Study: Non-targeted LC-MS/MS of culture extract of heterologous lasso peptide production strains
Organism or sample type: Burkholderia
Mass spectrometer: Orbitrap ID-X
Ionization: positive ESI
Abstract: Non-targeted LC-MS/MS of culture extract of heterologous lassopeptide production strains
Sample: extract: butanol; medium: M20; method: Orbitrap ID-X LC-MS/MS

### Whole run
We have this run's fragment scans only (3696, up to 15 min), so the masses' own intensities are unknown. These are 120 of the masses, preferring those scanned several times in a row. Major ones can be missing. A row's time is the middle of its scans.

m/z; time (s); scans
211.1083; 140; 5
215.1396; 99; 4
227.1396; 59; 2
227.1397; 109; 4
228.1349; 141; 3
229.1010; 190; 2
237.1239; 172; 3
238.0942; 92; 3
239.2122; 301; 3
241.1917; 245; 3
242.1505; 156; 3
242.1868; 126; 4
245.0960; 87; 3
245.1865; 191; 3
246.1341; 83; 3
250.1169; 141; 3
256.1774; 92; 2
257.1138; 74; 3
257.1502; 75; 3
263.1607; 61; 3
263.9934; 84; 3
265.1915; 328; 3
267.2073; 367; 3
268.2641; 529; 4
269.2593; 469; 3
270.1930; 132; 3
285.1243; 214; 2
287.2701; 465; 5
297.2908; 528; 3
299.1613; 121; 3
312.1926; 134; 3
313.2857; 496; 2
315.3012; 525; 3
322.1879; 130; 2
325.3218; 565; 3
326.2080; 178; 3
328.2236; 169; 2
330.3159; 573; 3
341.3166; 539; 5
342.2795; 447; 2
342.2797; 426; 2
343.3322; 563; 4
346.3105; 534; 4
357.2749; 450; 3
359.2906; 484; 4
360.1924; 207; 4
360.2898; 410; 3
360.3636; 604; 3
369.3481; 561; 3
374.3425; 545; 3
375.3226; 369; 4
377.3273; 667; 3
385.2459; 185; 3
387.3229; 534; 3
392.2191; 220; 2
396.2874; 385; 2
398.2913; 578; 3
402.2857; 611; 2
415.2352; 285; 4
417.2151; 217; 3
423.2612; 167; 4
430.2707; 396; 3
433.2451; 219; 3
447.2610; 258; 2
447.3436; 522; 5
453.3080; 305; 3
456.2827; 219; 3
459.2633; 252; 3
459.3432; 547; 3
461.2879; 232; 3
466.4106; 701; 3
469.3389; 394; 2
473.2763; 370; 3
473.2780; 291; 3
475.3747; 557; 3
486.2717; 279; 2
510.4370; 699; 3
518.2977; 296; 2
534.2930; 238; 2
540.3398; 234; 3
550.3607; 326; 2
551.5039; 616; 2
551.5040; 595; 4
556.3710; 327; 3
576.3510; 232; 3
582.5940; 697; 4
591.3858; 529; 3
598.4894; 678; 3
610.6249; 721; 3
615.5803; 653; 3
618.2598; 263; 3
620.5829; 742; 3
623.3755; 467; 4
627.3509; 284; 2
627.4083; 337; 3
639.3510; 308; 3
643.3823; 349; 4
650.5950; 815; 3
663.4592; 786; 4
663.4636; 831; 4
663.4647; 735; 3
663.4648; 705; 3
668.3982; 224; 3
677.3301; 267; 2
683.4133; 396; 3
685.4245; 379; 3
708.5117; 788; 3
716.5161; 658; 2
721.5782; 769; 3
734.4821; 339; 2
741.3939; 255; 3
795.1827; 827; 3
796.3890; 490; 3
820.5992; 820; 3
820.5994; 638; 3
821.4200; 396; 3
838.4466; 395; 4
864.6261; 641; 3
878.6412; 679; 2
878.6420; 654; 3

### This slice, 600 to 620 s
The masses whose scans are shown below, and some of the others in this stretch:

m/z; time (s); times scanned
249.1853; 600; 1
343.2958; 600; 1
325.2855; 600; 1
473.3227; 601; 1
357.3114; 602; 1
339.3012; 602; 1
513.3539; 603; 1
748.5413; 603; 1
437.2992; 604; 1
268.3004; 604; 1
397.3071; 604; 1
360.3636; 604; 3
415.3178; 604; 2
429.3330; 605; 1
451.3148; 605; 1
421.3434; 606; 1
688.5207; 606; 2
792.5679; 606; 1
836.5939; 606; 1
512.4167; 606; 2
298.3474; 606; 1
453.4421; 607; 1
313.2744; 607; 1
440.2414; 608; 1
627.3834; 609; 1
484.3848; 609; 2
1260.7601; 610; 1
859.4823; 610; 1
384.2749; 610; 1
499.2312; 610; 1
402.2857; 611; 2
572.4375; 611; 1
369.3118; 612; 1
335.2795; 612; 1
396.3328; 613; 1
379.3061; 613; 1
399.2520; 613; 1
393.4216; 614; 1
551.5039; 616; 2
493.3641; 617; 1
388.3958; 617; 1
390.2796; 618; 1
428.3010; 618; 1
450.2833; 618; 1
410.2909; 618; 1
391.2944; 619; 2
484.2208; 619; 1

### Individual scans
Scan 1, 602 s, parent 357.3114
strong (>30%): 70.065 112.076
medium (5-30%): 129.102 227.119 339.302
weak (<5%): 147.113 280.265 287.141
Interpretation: Likely formula C20H40N2O3 ([M+H]+, ion C20H41N2O3+). (p = 0.94)

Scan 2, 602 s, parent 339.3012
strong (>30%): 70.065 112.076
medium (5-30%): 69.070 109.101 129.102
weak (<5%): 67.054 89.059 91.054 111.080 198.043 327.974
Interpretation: Comes out with scan 1, and together they fit one molecule, C20H40N2O3, as [M+H]+ there and [M+H-H2O]+ here. That would make the ion C20H39N2O2+.

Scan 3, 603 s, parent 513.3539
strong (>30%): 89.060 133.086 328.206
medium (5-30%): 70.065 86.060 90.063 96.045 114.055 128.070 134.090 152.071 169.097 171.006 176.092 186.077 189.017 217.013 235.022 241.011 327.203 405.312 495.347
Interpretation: Fragments with one fitting formula: 152.071 C8H10NO2+, 133.086 C6H13O3+, 89.060 C4H9O2+, 86.060 C4H8NO+, 70.065 C4H8N+. Possible markers: 133.086 (polyethylene glycol unit), 89.060 (polyethylene glycol unit), 70.065 (proline immonium).

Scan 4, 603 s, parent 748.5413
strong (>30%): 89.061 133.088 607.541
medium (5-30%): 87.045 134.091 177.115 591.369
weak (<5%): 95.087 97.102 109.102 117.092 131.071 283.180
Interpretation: Best ion formula, uncertain: C36H78NO14+.

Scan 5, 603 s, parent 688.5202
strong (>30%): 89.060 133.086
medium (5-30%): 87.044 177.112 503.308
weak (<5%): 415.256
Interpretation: Likely formula C34H70O12 ([M+NH4]+, ion C34H74NO12+). (p = 0.89). Class: Organooxygen compounds.
Chance of each structure for C34H70O12 [M+NH4]+: 0.36 CCCCCCCCCCCCOCCOCCOCCOCCOCCOCCOCCOCCOCCOCCOCCO | 0.04 CCCCCCCCCCC(C)OCCOCCOCCOCCOCCOCCOCCOCCOCCOCCOCCO (in silico) | 0.60 not listed

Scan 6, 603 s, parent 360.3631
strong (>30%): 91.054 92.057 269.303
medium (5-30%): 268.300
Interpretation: Cetalkonium, CCCCCCCCCCCCCCCC[N+](C)(C)Cc1ccccc1 or a close isomer (C25H46N, [M]+). (p = 0.92) Class: Benzene and substituted derivatives.

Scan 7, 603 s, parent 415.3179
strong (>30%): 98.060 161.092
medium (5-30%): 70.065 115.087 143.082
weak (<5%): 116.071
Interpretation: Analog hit: 3-hydroxyhexadecanoyl L-2-aminoadipic acid | CCCCCCCCCCCCCC(O)CC(=O)NC(CCCC(=O)O)C(=O)O | [M+H]+ | delta -0.9840 | +HN -O. Formula C22H42N2O5, [M+H]+. The link is tentative.

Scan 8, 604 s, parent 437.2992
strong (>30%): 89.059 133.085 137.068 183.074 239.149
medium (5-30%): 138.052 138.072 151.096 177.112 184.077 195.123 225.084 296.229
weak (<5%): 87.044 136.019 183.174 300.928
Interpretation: Comes out with scan 7, and together they fit one molecule, C22H42N2O5, as [M+H]+ there and [M+Na]+ here. So this ion is probably C22H42N2NaO5+.

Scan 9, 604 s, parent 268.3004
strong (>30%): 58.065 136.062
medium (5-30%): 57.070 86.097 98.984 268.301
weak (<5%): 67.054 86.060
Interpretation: Composition C18H38N+; not identified further. May be an in-source fragment.

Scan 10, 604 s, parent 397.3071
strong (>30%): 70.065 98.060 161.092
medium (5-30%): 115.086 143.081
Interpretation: Appears at about the same time as scan 7, and the two masses fit one molecule, C22H42N2O5, as [M+H]+ there and [M+H-H2O]+ here. That would make the ion C22H41N2O4+.

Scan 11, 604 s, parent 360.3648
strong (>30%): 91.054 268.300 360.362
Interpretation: Cetalkonium, CCCCCCCCCCCCCCCC[N+](C)(C)Cc1ccccc1 or a close isomer (C25H46N, [M]+). (p = 0.94) Class: Benzene and substituted derivatives.

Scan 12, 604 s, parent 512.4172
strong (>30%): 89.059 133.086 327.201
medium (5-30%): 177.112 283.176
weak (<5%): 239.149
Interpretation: Likely formula C26H54O8 ([M+NH4]+, ion C26H58NO8+). (p = 0.96) Class: Organooxygen compounds.

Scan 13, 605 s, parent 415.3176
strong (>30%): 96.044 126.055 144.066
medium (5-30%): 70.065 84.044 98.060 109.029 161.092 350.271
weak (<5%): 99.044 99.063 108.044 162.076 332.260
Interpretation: Likely formula C22H42N2O5 ([M+H]+, ion C22H43N2O5+). This scan alone may not settle the call. (p = 0.91).
Chance of each structure for C22H42N2O5 [M+H]+: 0.07 CCCCCCCCCCCCCC(O)CC(=O)NC(CCCC(N)=O)C(=O)O (in silico) | 0.05 CCCCCCCCCCCCCC(O)CC(=O)NC(CCCNC=O)C(=O)O (in silico) | 0.88 not listed

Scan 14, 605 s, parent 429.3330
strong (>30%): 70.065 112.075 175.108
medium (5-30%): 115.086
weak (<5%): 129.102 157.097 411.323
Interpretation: Likely formula C23H44N2O5 ([M+H]+, ion C23H45N2O5+). (p = 0.99). Class: Carboxylic acids and derivatives.
Chance of each structure for C23H44N2O5 [M+H]+: 0.10 CCCCCCCCCCCCCC(O)CC(=O)NC(CCCNC(C)=O)C(=O)O (in silico) | 0.05 CCCCCCCCCCCCCC(O)CC(=O)NCCCC(NC(C)=O)C(=O)O (in silico) | 0.85 not listed

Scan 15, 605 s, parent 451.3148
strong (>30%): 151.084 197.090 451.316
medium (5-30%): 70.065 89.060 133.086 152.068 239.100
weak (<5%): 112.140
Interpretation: Elutes with scan 14, and the two masses fit one molecule, C23H44N2O5, as [M+H]+ there and [M+Na]+ here. The ion is then C23H44N2NaO5+.

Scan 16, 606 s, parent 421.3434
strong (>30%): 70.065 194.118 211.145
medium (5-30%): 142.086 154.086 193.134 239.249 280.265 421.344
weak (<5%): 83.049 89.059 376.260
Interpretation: Tentatively the lipid FA 20:3 amide of ornithine (C25H44N2O3, [M+H]+). (p = 0.53)

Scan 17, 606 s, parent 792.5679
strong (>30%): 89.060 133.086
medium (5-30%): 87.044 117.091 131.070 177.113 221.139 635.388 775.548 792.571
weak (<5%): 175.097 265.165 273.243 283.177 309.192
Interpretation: Fragments with one fitting formula: 133.086 C6H13O3+, 131.070 C6H11O3+, 117.091 C6H13O2+, 89.060 C4H9O2+, 87.044 C4H7O2+. Possible markers: 133.086 (polyethylene glycol unit), 89.060 (polyethylene glycol unit).

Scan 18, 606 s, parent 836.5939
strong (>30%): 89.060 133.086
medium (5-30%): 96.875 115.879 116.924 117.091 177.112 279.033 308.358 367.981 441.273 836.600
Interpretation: Fragments with one fitting formula: 133.086 C6H13O3+, 117.091 C6H13O2+, 89.060 C4H9O2+. Possible markers: 133.086 (polyethylene glycol unit), 89.060 (polyethylene glycol unit).

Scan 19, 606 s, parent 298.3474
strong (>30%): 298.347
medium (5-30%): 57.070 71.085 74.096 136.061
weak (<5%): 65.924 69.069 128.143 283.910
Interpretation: Composition C20H44N+; not identified further. (p = 1.00) Class: Organonitrogen compounds.

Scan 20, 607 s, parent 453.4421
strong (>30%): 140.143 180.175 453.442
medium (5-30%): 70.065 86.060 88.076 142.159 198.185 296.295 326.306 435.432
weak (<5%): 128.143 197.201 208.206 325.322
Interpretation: Composition C28H57N2O2+; not identified further. (p = 0.97)

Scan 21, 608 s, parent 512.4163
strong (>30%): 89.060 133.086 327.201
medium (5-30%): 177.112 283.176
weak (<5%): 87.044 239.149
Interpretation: Likely formula C26H54O8 ([M+NH4]+, ion C26H58NO8+). (p = 0.96) Class: Organooxygen compounds.

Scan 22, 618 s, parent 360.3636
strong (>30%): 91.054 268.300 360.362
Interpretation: Composition C25H46N+; not identified further. (p = 1.00) Class: Benzene and substituted derivatives.

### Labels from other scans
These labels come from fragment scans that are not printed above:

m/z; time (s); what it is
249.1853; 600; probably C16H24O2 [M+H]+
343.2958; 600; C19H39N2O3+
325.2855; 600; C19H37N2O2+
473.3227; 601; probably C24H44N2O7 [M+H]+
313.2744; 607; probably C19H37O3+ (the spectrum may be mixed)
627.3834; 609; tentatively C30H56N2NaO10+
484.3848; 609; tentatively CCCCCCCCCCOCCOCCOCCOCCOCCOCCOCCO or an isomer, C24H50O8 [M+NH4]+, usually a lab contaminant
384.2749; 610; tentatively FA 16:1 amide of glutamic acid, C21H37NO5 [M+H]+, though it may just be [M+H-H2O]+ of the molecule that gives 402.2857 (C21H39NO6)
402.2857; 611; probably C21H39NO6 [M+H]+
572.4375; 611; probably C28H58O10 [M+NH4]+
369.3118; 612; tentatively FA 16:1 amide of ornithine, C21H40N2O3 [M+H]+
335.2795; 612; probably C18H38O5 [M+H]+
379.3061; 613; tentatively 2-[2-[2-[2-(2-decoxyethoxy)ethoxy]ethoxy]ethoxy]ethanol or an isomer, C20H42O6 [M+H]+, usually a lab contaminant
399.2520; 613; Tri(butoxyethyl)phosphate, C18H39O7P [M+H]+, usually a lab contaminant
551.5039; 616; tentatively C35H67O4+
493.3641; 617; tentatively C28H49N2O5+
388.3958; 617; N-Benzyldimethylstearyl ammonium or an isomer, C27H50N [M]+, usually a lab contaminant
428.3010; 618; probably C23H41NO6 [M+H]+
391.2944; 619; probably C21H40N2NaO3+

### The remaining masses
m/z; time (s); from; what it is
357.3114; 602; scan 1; probably C20H40N2O3 [M+H]+
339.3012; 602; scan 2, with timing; probably [M+H-H2O]+ of the molecule that gives 357.3114 (C20H40N2O3)
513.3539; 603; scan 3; unlabelled
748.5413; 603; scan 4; tentatively C36H78NO14+
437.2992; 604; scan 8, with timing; probably [M+Na]+ of the molecule that gives 415.3178 (C22H42N2O5)
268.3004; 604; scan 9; probably C18H38N+
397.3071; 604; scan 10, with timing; probably [M+H-H2O]+ of the molecule that gives 415.3178 (C22H42N2O5)
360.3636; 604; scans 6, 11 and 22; Cetalkonium or an isomer, C25H46N [M]+, usually a lab contaminant
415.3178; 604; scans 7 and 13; probably C22H42N2O5 [M+H]+
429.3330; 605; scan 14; probably C23H44N2O5 [M+H]+
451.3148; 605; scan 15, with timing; probably [M+Na]+ of the molecule that gives 429.3330 (C23H44N2O5)
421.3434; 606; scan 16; tentatively FA 20:3 amide of ornithine, C25H44N2O3 [M+H]+
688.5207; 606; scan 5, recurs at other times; probably C34H70O12 [M+NH4]+ (perhaps background, or a peak's tail)
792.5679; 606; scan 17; unlabelled
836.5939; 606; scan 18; unlabelled
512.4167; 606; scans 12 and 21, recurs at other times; probably C26H54O8 [M+NH4]+ (perhaps background, or a peak's tail)
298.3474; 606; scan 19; C20H44N+
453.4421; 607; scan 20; C28H57N2O2+
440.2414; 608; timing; probably [M+K]+ of the molecule that gives 402.2857 (C21H39NO6)
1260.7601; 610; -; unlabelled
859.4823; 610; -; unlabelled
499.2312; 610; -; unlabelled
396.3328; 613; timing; probably [M+NH4]+ of the molecule that gives 379.3061 (C20H42O6), usually a lab contaminant
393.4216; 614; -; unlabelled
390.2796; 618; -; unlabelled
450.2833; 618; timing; probably [M+Na]+ of the molecule that gives 428.3010 (C23H41NO6)
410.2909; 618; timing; probably [M+H-H2O]+ of the molecule that gives 428.3010 (C23H41NO6)
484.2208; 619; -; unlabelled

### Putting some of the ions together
- At 602 s, 2 masses probably come from one molecule, C20H40N2O3: 357.3114 [M+H]+ and 339.3012 [M+H-H2O]+.
- At 604 s, 3 masses probably come from one molecule, C22H42N2O5: 415.3178 [M+H]+, 437.2992 [M+Na]+ and 397.3071 [M+H-H2O]+.
- At 605 s, 2 masses probably come from one molecule, C23H44N2O5: 429.3330 [M+H]+ and 451.3148 [M+Na]+.
- At 611 s, 2 masses probably come from one molecule, C21H39NO6: 402.2857 [M+H]+ and 440.2414 [M+K]+.
- At 613 s, 2 masses probably come from one molecule, tentatively 2-[2-[2-[2-(2-decoxyethoxy)ethoxy]ethoxy]ethoxy]ethanol or an isomer (C20H42O6), usually a lab contaminant: 379.3061 [M+H]+ and 396.3328 [M+NH4]+.
- At 618 s, 3 masses probably come from one molecule, C23H41NO6: 428.3010 [M+H]+, 450.2833 [M+Na]+ and 410.2909 [M+H-H2O]+.